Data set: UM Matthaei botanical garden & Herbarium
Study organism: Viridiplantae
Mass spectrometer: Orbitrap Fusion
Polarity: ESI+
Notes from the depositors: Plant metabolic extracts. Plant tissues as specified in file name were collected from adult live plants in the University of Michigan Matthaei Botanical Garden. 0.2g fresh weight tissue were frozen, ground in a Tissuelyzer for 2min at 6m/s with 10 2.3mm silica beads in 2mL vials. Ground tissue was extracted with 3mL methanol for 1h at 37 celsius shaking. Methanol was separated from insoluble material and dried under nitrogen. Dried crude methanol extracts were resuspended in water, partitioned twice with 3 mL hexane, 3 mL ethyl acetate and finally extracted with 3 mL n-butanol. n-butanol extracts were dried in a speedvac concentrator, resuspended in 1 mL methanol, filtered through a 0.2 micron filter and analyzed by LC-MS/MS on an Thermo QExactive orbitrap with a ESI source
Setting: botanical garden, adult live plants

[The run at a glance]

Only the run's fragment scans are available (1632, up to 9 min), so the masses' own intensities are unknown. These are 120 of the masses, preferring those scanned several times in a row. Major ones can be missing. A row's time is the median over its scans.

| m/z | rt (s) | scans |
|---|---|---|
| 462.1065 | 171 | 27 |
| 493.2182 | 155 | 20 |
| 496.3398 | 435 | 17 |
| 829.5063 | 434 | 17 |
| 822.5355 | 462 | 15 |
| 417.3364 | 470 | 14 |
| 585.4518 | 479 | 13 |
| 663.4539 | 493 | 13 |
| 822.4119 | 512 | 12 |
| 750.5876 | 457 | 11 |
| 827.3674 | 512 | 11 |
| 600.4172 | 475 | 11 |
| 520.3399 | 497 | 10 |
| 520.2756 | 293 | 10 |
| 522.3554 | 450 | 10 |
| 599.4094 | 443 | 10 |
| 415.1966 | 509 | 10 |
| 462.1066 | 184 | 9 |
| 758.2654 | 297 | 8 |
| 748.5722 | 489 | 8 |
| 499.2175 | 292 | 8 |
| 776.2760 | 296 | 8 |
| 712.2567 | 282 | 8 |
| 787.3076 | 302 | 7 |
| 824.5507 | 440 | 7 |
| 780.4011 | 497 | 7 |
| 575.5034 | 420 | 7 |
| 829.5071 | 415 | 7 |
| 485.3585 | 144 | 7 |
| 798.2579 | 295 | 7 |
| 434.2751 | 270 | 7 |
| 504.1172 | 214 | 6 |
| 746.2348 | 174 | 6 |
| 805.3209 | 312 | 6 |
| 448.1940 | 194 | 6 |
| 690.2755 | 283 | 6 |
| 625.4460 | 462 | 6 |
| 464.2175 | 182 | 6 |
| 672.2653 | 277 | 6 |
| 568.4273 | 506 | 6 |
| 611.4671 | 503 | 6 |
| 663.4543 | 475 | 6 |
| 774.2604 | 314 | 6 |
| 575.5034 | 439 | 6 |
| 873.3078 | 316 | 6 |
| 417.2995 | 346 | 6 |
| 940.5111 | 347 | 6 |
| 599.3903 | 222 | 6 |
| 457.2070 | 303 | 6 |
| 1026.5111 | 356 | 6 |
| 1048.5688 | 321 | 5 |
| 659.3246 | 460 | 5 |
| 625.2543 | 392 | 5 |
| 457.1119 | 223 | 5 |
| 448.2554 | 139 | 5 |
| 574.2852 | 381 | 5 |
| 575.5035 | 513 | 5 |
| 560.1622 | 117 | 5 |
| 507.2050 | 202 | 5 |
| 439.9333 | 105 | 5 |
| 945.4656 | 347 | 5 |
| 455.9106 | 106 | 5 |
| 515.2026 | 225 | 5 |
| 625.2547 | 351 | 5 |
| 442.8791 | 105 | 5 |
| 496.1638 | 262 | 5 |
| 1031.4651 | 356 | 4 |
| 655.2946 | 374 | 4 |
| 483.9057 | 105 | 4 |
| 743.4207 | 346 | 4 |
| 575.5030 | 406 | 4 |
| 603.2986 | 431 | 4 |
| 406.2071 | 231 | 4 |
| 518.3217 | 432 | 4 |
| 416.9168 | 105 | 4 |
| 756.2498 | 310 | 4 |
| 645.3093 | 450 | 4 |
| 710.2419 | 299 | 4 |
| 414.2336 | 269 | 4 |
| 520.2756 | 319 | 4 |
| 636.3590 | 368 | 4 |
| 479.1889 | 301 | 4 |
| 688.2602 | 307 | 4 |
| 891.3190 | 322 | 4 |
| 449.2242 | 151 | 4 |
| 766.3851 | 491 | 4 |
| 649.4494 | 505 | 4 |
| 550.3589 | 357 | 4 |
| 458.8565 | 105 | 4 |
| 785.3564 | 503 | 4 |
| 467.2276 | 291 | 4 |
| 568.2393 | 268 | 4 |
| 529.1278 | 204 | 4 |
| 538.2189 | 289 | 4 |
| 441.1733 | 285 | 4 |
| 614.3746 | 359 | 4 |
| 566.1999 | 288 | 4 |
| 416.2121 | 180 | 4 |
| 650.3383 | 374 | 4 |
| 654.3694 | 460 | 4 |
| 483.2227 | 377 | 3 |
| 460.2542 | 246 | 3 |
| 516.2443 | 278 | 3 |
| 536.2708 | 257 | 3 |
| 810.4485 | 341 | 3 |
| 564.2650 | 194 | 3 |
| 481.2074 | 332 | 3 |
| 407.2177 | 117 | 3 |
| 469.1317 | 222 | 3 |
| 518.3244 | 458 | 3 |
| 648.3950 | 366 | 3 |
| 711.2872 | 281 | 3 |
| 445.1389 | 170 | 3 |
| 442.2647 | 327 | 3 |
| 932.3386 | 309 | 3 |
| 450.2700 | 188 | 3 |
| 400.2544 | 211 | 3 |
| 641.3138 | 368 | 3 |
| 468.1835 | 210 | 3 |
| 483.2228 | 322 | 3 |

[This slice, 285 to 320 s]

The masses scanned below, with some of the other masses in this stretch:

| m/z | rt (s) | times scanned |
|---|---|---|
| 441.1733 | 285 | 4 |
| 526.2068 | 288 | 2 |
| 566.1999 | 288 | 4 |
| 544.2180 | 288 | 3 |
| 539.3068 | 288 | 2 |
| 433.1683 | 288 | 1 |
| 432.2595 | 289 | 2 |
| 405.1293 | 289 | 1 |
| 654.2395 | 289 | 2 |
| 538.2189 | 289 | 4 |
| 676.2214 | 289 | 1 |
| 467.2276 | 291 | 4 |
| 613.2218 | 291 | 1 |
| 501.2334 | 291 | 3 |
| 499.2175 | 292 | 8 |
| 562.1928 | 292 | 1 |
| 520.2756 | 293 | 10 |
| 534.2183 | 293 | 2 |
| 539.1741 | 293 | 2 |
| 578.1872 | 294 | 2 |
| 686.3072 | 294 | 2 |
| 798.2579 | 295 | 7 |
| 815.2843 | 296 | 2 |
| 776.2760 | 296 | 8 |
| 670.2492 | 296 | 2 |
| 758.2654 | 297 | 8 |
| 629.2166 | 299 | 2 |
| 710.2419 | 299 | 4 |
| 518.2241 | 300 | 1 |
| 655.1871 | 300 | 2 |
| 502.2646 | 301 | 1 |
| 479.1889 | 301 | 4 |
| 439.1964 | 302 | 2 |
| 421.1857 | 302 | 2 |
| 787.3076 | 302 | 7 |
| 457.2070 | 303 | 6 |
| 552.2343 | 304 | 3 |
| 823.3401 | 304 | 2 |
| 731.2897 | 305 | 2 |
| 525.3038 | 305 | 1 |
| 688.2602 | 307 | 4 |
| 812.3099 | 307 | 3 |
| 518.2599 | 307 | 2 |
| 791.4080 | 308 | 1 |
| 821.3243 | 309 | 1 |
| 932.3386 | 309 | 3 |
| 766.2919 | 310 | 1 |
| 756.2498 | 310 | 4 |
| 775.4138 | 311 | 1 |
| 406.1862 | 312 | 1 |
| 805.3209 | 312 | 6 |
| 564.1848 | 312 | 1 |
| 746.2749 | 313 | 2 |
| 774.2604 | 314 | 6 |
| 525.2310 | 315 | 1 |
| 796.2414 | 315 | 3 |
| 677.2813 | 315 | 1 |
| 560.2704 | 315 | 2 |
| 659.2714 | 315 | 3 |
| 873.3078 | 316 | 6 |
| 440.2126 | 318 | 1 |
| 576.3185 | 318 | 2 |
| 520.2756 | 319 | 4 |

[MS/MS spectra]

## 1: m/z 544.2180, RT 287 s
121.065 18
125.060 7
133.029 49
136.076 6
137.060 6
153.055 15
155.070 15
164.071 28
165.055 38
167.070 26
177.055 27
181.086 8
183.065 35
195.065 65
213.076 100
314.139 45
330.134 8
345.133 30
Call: Tentative composition C28H34NO10+. Estimated probability 0.74.
Fragment ions: 121.065 = C8H9O+; 125.060 = C7H9O2+; 133.029 = C8H5O2+; 136.076 = C8H10NO+; 137.060 = C8H9O2+; 153.055 = C8H9O3+; 155.070 = C8H11O3+; 164.071 = C9H10NO2+; 165.055 = C9H9O3+; 167.070 = C9H11O3+; 177.055 = C10H9O3+; 181.086 = C10H13O3+; 183.065 = C9H11O4+; 195.065 = C10H11O4+; 213.076 = C10H13O5+; 314.139 = C18H20NO4+; 330.134 = C18H20NO5+; 345.133 = C19H21O6+ (C9H13NO4 lost)

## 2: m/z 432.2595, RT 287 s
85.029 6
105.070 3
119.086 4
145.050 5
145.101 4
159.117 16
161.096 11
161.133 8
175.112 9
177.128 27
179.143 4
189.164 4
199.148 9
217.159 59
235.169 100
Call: Level 3: related to the [M+NH4]+ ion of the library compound, CC(=O)CCC1=C(C)C(OC2OC(CO)C(O)C(O)C2O)C(O)CC1(C)C, with +C2H2 (+26.0157 Da). Likely C21H34O8, observed as [M+NH4]+. Most simply C2H2 more (two carbons and a double bond), position undetermined. The link is tentative.
Fragment ions: 85.029 = C4H5O2+; 105.070 = C8H9+; 119.086 = C9H11+; 145.050 = C6H9O4+; 145.101 = C11H13+; 159.117 = C12H15+; 161.096 = C11H13O+; 161.133 = C12H17+; 175.112 = C12H15O+; 177.128 = C12H17O+; 189.164 = C14H21+; 199.148 = C15H19+; 217.159 = C15H21O+; 235.169 = C15H23O2+ (C6H15NO6 lost)

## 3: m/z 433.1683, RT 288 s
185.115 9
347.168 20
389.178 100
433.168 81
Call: Likely formula C17H30O11 ([M+Na]+, ion C17H30NaO11+). Estimated probability 0.97.
Fragment ions: 185.115 = C8H18NaO3+; 347.168 = C14H28NaO8+ (C3H2O3 lost); 389.178 = C16H30NaO9+ (CO2 lost); 433.168 = C17H30NaO11+ (precursor)

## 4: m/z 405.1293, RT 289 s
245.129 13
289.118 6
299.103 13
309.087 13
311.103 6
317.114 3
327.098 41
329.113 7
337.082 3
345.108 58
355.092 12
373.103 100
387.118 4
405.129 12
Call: Likely formula C19H20N2O8 ([M+H]+, ion C19H21N2O8+). Estimated probability 0.86.
Fragment ions: 245.129 = C14H17N2O2+ (C5H4O6 lost); 289.118 = C15H17N2O4+ (C4H4O4 lost); 299.103 = C16H15N2O4+ (C3H6O4 lost); 309.087 = C17H13N2O4+; 311.103 = C17H15N2O4+ (C2H6O4 lost); 327.098 = C17H15N2O5+ (C2H6O3 lost); 329.113 = C17H17N2O5+ (C2H4O3 lost); 345.108 = C17H17N2O6+ (C2H4O2 lost); 355.092 = C18H15N2O6+; 373.103 = C18H17N2O7+ (CH4O lost); 405.129 = C19H21N2O8+ (precursor)

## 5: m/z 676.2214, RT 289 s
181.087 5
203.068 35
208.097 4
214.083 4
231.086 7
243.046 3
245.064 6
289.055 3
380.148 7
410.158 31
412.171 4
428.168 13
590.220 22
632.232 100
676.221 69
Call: Likely formula C30H39NO15 ([M+Na]+, ion C30H39NNaO15+). Estimated probability 0.96.
Ranked candidates for C30H39NO15 [M+Na]+: 0.10 C=CC1C(OC2OC(COC(=O)CC(=O)O)C(O)C(O)C2O)OC=C(C(=O)OC)C1CC1NCCc2cc(OC)c(OC)c(O)c21 (in silico); 0.07 C=CC1C(OC2OC(COC(=O)CC(=O)O)C(O)C(O)C2O)OC=C(C(=O)OC)C1CC1NCCc2c1cc(OC)c(OC)c2O (in silico); 0.83 none of these
Fragment ions: 181.087 = C10H13O3+; 203.068 = C10H12NaO3+; 231.086 = C10H15O6+; 245.064 = C8H14NaO7+; 380.148 = C20H23NNaO5+; 410.158 = C21H25NNaO6+; 428.168 = C21H27NNaO7+; 590.220 = C27H37NNaO12+ (C3H2O3 lost); 632.232 = C29H39NNaO13+ (CO2 lost); 676.221 = C30H39NNaO15+ (precursor)

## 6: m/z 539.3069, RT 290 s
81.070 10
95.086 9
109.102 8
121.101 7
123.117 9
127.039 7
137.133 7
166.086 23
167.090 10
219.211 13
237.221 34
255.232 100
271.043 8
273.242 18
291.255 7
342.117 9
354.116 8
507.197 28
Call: Likely formula C25H46O12 ([M+H]+, ion C25H47O12+). Estimated probability 0.93.
Fragment ions: 81.070 = C6H9+; 95.086 = C7H11+; 109.102 = C8H13+; 121.101 = C9H13+; 123.117 = C9H15+; 127.039 = C6H7O3+; 137.133 = C10H17+; 219.211 = C16H27+; 237.221 = C16H29O+; 255.232 = C16H31O2+; 273.242 = C16H33O3+

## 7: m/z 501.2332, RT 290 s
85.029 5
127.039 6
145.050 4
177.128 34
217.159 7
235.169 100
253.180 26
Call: Composition C24H37O11+; not identified further. Estimated probability 0.97.
Fragment ions: 85.029 = C4H5O2+; 127.039 = C6H7O3+; 177.128 = C12H17O+; 217.159 = C15H21O+; 235.169 = C15H23O2+; 253.180 = C15H25O3+

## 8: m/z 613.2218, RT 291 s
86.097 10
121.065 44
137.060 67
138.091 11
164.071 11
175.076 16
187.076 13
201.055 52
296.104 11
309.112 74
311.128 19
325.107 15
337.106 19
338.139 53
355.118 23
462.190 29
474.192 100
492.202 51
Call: Likely formula C31H36N2O9S ([M+H]+, ion C31H37N2O9S+). Estimated probability 0.95.
Fragment ions: 86.097 = C5H12N+; 121.065 = C8H9O+; 137.060 = C8H9O2+; 138.091 = C8H12NO+; 164.071 = C9H10NO2+; 175.076 = C11H11O2+; 187.076 = C12H11O2+; 337.106 = C24H17S+; 338.139 = C20H20NO4+; 462.190 = C24H30O9+•; 474.192 = C28H28NO6+ (C3H9NO3S lost); 492.202 = C28H30NO7+ (C3H7NO2S lost)

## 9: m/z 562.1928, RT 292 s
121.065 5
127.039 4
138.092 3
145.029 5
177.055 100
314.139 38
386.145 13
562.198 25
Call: Likely formula C27H31NO12 ([M+H]+, ion C27H32NO12+). Estimated probability 0.99. Likely class: Organooxygen compounds.
Fragment ions: 121.065 = C8H9O+; 145.029 = C9H5O2+; 177.055 = C10H9O3+; 314.139 = C18H20NO4+; 386.145 = C17H24NO9+ (C10H8O3 lost); 562.198 = C27H32NO12+ (precursor)

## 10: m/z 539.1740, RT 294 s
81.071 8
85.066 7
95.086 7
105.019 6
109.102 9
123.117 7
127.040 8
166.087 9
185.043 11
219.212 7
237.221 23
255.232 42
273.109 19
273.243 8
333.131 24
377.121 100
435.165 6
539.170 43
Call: Likely formula C23H32O13 ([M+Na]+, ion C23H32NaO13+). Estimated probability 0.99.
Fragment ions: 81.071 = C6H9+; 85.066 = C5H9O+; 95.086 = C7H11+; 105.019 = C3H5O4+; 109.102 = C8H13+; 123.117 = C9H15+; 127.040 = C6H7O3+; 185.043 = C6H10NaO5+; 237.221 = C16H29O+; 273.109 = C14H18NaO4+; 333.131 = C16H22NaO6+; 377.121 = C17H22NaO8+ (C6H10O5 lost); 435.165 = C22H27O9+; 539.170 = C23H32NaO13+ (precursor)

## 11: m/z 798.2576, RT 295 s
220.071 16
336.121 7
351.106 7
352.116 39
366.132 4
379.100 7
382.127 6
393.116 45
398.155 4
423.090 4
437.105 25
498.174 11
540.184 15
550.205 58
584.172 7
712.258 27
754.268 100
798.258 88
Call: Likely formula C37H45NO17 ([M+Na]+, ion C37H45NNaO17+). Estimated probability 0.96. Likely class: Lignan glycosides.
Fragment ions: 220.071 = C10H13NaO4+•; 336.121 = C18H19NNaO4+; 351.106 = C15H20NaO8+; 352.116 = C18H19NNaO5+; 366.132 = C19H21NNaO5+; 379.100 = C16H20NaO9+; 382.127 = C19H21NNaO6+; 393.116 = C17H22NaO9+; 498.174 = C24H29NNaO9+; 540.184 = C26H31NNaO10+; 550.205 = C28H33NNaO9+; 712.258 = C34H43NNaO14+ (C3H2O3 lost); 754.268 = C36H45NNaO15+ (CO2 lost); 798.258 = C37H45NNaO17+ (precursor)

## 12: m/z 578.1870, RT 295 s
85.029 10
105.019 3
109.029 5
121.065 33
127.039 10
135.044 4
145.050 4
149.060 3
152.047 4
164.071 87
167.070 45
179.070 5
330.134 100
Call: Composition C27H32NO13+; not identified further. Estimated probability 0.96.
Fragment ions: 85.029 = C4H5O2+; 109.029 = C6H5O2+; 121.065 = C8H9O+; 127.039 = C6H7O3+; 164.071 = C9H10NO2+; 167.070 = C9H11O3+; 179.070 = C10H11O3+; 330.134 = C18H20NO5+

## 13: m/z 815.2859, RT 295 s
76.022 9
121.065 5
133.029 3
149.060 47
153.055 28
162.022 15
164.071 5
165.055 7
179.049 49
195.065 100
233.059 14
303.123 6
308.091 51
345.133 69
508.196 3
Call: Tentative composition C37H48N2NaO17+. This ion alone may not settle the call. Estimated probability 0.63.
Fragment ions: 121.065 = C8H9O+; 149.060 = C9H9O2+; 153.055 = C8H9O3+; 164.071 = C9H10NO2+; 165.055 = C9H9O3+; 179.049 = C13H7O+; 195.065 = C10H11O4+; 233.059 = C16H9O2+; 303.123 = C17H19O5+; 308.091 = C18H14NO4+; 345.133 = C19H21O6+

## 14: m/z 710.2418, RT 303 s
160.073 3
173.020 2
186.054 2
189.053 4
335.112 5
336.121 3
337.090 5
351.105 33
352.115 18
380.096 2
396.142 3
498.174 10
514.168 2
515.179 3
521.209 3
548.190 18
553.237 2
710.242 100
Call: Tentative composition C34H41NNaO14+. This ion alone may not settle the call. Estimated probability 0.73.
Fragment ions: 160.073 = C8H11NNaO+; 173.020 = C8H6NaO3+; 186.054 = C9H9NNaO2+; 189.053 = C9H10NaO3+; 335.112 = C15H20NaO7+; 336.121 = C18H19NNaO4+; 337.090 = C14H18NaO8+; 351.105 = C15H20NaO8+; 352.115 = C18H19NNaO5+; 380.096 = C15H19NNaO9+; 396.142 = C20H23NNaO6+; 498.174 = C24H29NNaO9+; 514.168 = C24H29NNaO10+ (C10H12O4 lost); 515.179 = C26H29NO10+•; 548.190 = C28H31NNaO9+ (C6H10O5 lost); 710.242 = C34H41NNaO14+ (precursor)

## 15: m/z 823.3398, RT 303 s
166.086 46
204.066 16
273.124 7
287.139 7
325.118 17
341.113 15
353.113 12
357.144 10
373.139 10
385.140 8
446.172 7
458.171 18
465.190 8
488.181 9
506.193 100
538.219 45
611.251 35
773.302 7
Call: Likely formula C41H50N4O14 ([M+H]+, ion C41H51N4O14+). Estimated probability 0.94. Likely class: Tetrapyrroles and derivatives.
Fragment ions: 166.086 = C9H12NO2+; 204.066 = C11H10NO3+; 273.124 = C15H17N2O3+; 287.139 = C16H19N2O3+; 325.118 = C18H17N2O4+; 341.113 = C18H17N2O5+; 353.113 = C19H17N2O5+; 357.144 = C19H21N2O5+; 373.139 = C19H21N2O6+; 385.140 = C20H21N2O6+; 446.172 = C25H24N3O5+; 458.171 = C26H24N3O5+; 488.181 = C27H26N3O6+; 506.193 = C27H28N3O7+; 538.219 = C28H32N3O8+; 773.302 = C40H45N4O12+

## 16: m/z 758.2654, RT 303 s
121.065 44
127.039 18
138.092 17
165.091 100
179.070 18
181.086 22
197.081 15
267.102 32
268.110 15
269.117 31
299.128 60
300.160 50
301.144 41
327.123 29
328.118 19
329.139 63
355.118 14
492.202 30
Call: Tentative composition C37H44NO16+. Estimated probability 0.66.
Fragment ions: 121.065 = C8H9O+; 127.039 = C6H7O3+; 138.092 = C8H12NO+; 165.091 = C10H13O2+; 179.070 = C10H11O3+; 181.086 = C10H13O3+; 197.081 = C10H13O4+; 267.102 = C17H15O3+; 268.110 = C17H16O3+•; 269.117 = C17H17O3+; 299.128 = C18H19O4+; 300.160 = C18H22NO3+; 301.144 = C18H21O4+; 327.123 = C19H19O5+; 328.118 = C18H18NO5+; 329.139 = C19H21O5+; 355.118 = C20H19O6+; 492.202 = C28H30NO7+

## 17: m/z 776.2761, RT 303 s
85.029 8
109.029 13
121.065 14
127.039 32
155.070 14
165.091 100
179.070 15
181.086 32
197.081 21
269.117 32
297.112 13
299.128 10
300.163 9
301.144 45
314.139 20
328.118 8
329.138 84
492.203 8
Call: Comes out with scan 11, and the two masses fit one molecule, C37H45NO17, as [M+Na]+ there and [M+H]+ here. So this ion is probably C37H46NO17+.
Fragment ions: 85.029 = C4H5O2+; 109.029 = C6H5O2+; 121.065 = C8H9O+; 127.039 = C6H7O3+; 155.070 = C8H11O3+; 165.091 = C10H13O2+; 179.070 = C10H11O3+; 181.086 = C10H13O3+; 197.081 = C10H13O4+; 269.117 = C17H17O3+; 297.112 = C18H17O4+; 299.128 = C18H19O4+; 301.144 = C18H21O4+; 314.139 = C18H20NO4+; 328.118 = C18H18NO5+; 329.138 = C19H21O5+; 492.203 = C28H30NO7+

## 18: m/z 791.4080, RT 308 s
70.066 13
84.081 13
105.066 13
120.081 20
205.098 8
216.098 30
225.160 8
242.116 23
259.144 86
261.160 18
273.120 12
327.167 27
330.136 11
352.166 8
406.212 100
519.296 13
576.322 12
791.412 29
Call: Small ions: 120.081 C8H10N+, 105.066 C3H9N2O2+, 84.081 C5H10N+.

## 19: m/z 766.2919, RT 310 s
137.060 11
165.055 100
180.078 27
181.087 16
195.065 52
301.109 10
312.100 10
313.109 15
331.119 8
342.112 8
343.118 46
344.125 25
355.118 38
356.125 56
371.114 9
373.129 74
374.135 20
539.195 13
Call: Likely formula C36H44O17 ([M+NH4]+, ion C36H48NO17+). Estimated probability 0.96.
Fragment ions: 137.060 = C8H9O2+; 165.055 = C9H9O3+; 180.078 = C10H12O3+•; 181.087 = C10H13O3+; 195.065 = C10H11O4+; 301.109 = C20H15NO2+•; 313.109 = C18H17O5+; 331.119 = C18H19O6+; 342.112 = C22H16NO3+; 343.118 = C19H19O6+; 344.125 = C19H20O6+•; 355.118 = C20H19O6+; 356.125 = C20H20O6+•; 371.114 = C20H19O7+; 373.129 = C20H21O7+

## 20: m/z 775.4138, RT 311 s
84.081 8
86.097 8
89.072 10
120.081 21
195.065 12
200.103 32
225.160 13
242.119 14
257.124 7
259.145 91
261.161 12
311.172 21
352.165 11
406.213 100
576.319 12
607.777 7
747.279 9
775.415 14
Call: Small ions: 120.081 C8H10N+, 89.072 C3H9N2O+, 86.097 C5H12N+, 84.081 C5H10N+.

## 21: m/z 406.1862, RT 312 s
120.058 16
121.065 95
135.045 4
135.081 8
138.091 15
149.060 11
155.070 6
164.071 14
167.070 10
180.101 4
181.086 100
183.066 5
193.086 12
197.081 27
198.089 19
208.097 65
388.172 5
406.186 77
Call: Likely formula C21H27NO7 ([M+H]+, ion C21H28NO7+). Estimated probability 0.90.
Fragment ions: 120.058 = C8H8O+•; 121.065 = C8H9O+; 135.081 = C9H11O+; 138.091 = C8H12NO+; 149.060 = C9H9O2+; 155.070 = C8H11O3+; 164.071 = C9H10NO2+; 167.070 = C9H11O3+; 180.101 = C10H14NO2+; 181.086 = C10H13O3+; 183.066 = C9H11O4+; 193.086 = C11H13O3+; 197.081 = C10H13O4+; 198.089 = C10H14O4+•; 208.097 = C11H14NO3+ (C10H14O4 lost); 406.186 = C21H28NO7+ (precursor)

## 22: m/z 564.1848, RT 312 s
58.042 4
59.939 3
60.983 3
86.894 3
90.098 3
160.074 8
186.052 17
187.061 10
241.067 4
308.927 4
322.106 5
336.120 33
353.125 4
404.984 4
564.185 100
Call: Tentative composition C25H35KNO11+. This ion alone may not settle the call. Estimated probability 0.78.
Fragment ions: 186.052 = C6H13KNO3+; 187.061 = C8H11O5+; 322.106 = C14H21KNO5+; 336.120 = C15H23KNO5+; 353.125 = C17H21O8+; 564.185 = C25H35KNO11+ (precursor)

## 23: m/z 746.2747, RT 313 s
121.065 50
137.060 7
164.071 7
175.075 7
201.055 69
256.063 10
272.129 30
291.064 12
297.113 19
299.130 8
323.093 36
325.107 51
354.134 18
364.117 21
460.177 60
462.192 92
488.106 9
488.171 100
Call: Likely formula C39H43N3O10S ([M+H]+, ion C39H44N3O10S+). Estimated probability 0.96.
Ranked candidates for C39H43N3O10S [M+H]+: 0.07 COc1cc(C(SCC(N)C(=O)O)C2C(=O)N(CCc3ccc(O)cc3)C(c3ccc(O)c(OC)c3)C2C(=O)NCCc2ccc(O)cc2)ccc1O (in silico); 0.05 COc1cc(C=C(C(=O)NCCc2ccc(O)cc2)C(C(=O)NCCc2ccc(O)cc2)C(SCC(N)C(=O)O)c2ccc(O)c(OC)c2)ccc1O (in silico); 0.88 none of these
Fragment ions: 121.065 = C8H9O+; 137.060 = C8H9O2+; 164.071 = C9H10NO2+; 175.075 = C11H11O2+; 291.064 = C10H15N2O6S+; 297.113 = C18H17O4+; 323.093 = C19H15O5+; 364.117 = C25H18NS+; 460.177 = C27H26NO6+

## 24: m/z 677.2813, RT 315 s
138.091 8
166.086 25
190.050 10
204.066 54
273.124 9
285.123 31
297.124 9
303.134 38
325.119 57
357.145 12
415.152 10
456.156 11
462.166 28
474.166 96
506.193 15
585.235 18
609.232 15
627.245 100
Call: Likely formula C35H40N4O10 ([M+H]+, ion C35H41N4O10+). Estimated probability 0.98. Likely class: Tetrapyrroles and derivatives.
Fragment ions: 138.091 = C8H12NO+; 166.086 = C9H12NO2+; 190.050 = C10H8NO3+; 204.066 = C11H10NO3+; 273.124 = C15H17N2O3+; 285.123 = C16H17N2O3+; 297.124 = C17H17N2O3+; 303.134 = C16H19N2O4+; 325.119 = C18H17N2O4+; 357.145 = C19H21N2O5+; 456.156 = C26H22N3O5+; 462.166 = C25H24N3O6+; 474.166 = C26H24N3O6+; 506.193 = C27H28N3O7+ (C8H13NO3 lost); 585.235 = C32H33N4O7+ (C3H8O3 lost); 609.232 = C31H35N3O10+•; 627.245 = C34H35N4O8+

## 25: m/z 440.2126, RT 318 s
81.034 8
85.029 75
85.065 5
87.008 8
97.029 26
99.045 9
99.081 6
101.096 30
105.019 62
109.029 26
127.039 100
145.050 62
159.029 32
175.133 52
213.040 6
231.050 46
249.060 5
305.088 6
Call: Likely formula C18H30O11 ([M+NH4]+, ion C18H34NO11+). Estimated probability 0.98.
Fragment ions: 81.034 = C5H5O+; 85.029 = C4H5O2+; 85.065 = C5H9O+; 87.008 = C3H3O3+; 97.029 = C5H5O2+; 99.045 = C5H7O2+; 99.081 = C6H11O+; 101.096 = C6H13O+; 105.019 = C3H5O4+; 109.029 = C6H5O2+; 127.039 = C6H7O3+; 145.050 = C6H9O4+; 159.029 = C6H7O5+; 175.133 = C9H19O3+; 213.040 = C9H9O6+; 231.050 = C9H11O7+; 249.060 = C9H13O8+ (C9H21NO3 lost)

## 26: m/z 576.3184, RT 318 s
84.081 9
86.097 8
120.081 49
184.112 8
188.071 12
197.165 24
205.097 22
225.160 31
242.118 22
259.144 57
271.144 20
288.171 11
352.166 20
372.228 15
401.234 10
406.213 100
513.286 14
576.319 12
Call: Likely formula C32H41N5O5 ([M+H]+, ion C32H42N5O5+). Estimated probability 0.95. Likely class: Carboxylic acids and derivatives.
Fragment ions: 84.081 = C5H10N+; 86.097 = C5H12N+; 120.081 = C8H10N+; 184.112 = C13H14N+; 188.071 = C11H10NO2+; 197.165 = C11H21N2O+; 205.097 = C11H13N2O2+; 225.160 = C12H21N2O2+; 242.118 = C15H16NO2+; 259.144 = C15H19N2O2+; 271.144 = C16H19N2O2+; 288.171 = C16H22N3O2+; 352.166 = C20H22N3O3+; 372.228 = C21H30N3O3+; 406.213 = C24H28N3O3+ (C8H14N2O2 lost); 513.286 = C31H37N4O3+ (CH5NO2 lost); 576.319 = C32H42N5O5+ (precursor)

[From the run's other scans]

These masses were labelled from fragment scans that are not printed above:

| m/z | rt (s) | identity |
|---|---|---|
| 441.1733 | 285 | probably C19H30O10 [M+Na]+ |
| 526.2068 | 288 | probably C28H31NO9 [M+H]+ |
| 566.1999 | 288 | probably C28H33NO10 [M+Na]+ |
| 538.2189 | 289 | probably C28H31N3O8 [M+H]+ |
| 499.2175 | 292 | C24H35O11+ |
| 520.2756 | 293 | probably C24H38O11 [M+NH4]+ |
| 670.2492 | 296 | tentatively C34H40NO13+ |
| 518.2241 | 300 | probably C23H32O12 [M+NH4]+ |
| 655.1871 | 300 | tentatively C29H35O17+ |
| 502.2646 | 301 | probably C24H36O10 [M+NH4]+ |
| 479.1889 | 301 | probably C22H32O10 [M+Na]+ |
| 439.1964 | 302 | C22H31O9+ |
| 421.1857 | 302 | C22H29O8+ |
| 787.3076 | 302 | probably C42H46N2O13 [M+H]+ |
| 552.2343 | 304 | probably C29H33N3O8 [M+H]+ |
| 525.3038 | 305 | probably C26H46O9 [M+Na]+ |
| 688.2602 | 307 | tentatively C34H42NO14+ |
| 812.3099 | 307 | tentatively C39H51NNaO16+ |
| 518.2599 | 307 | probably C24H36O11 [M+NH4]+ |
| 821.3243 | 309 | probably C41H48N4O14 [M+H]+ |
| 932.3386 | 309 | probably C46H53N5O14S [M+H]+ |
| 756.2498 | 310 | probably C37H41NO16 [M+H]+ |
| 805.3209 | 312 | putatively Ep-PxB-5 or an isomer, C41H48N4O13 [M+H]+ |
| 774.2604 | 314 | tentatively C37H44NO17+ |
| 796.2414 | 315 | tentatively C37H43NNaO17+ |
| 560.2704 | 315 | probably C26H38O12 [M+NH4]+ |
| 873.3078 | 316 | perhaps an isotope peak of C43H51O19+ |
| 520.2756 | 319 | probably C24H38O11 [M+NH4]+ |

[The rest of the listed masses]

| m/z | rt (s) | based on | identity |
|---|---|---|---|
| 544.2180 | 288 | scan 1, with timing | probably [M+H]+ of the molecule that gives 566.1999 (C28H33NO10) |
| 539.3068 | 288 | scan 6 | probably C25H46O12 [M+H]+ |
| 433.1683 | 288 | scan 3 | probably C17H30O11 [M+Na]+ |
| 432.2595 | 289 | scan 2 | probably C21H34O8 [M+NH4]+ |
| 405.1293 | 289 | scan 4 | probably C19H20N2O8 [M+H]+ |
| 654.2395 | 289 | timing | probably [M+H]+ of the molecule that gives 676.2214 (C30H39NO15) |
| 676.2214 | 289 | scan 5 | probably C30H39NO15 [M+Na]+ |
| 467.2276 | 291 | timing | probably [M+H-2H2O]+ of the molecule that gives 520.2756 (C24H38O11) |
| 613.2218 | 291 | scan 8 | probably C31H36N2O9S [M+H]+ |
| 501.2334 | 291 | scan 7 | C24H37O11+ |
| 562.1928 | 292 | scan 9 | probably C27H31NO12 [M+H]+ |
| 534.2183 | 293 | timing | probably [M+NH4]+ of the molecule that gives 539.1741 (C23H32O13) |
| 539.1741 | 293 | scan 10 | probably C23H32O13 [M+Na]+ |
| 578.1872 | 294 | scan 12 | C27H32NO13+ |
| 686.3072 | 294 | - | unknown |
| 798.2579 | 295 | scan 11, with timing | probably [M+Na]+ of the molecule that gives 776.2760 (C37H45NO17) |
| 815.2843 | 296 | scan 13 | tentatively C37H48N2NaO17+ |
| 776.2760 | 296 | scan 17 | probably C37H45NO17 [M+H]+ |
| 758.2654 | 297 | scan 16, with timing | probably [M+H-H2O]+ of the molecule that gives 776.2760 (C37H45NO17) |
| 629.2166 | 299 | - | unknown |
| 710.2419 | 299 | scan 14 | tentatively C34H41NNaO14+ |
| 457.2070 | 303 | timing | probably [M+H]+ of the molecule that gives 479.1889 (C22H32O10) |
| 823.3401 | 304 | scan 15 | probably C41H50N4O14 [M+H]+ |
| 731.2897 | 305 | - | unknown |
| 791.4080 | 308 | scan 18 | unknown |
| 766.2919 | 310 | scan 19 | probably C36H44O17 [M+NH4]+ |
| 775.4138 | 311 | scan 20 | unknown |
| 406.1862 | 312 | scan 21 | probably C21H27NO7 [M+H]+ |
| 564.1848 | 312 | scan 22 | tentatively C25H35KNO11+ |
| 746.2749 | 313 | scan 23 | probably C39H43N3O10S [M+H]+ |
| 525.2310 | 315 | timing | probably [M+Na]+ of the molecule that gives 520.2756 (C24H38O11) |
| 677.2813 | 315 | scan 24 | probably C35H40N4O10 [M+H]+ |
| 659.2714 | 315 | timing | probably [M+H-H2O]+ of the molecule that gives 677.2813 (C35H40N4O10) |
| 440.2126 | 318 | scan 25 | probably C18H30O11 [M+NH4]+ |
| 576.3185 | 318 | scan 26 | probably C32H41N5O5 [M+H]+ |

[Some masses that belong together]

- At 288 s, 2 masses probably come from one molecule, C28H33NO10: 566.1999 [M+Na]+ and 544.2180 [M+H]+.
- At 289 s, 2 masses probably come from one molecule, C30H39NO15: 676.2214 [M+Na]+ and 654.2395 [M+H]+.
- At 293 s, 2 masses probably come from one molecule, C24H38O11: 520.2756 [M+NH4]+ and 467.2276 [M+H-2H2O]+.
- At 293 s, 2 masses probably come from one molecule, C23H32O13: 539.1741 [M+Na]+ and 534.2183 [M+NH4]+.
- At 296 s, 3 masses probably come from one molecule, C37H45NO17: 776.2760 [M+H]+, 798.2579 [M+Na]+ and 758.2654 [M+H-H2O]+.
- At 301 s, 2 masses probably come from one molecule, C22H32O10: 479.1889 [M+Na]+ and 457.2070 [M+H]+.
- At 315 s, 2 masses probably come from one molecule, C35H40N4O10: 677.2813 [M+H]+ and 659.2714 [M+H-H2O]+.
- At 319 s, 2 masses probably come from one molecule, C24H38O11: 520.2756 [M+NH4]+ and 525.2310 [M+Na]+.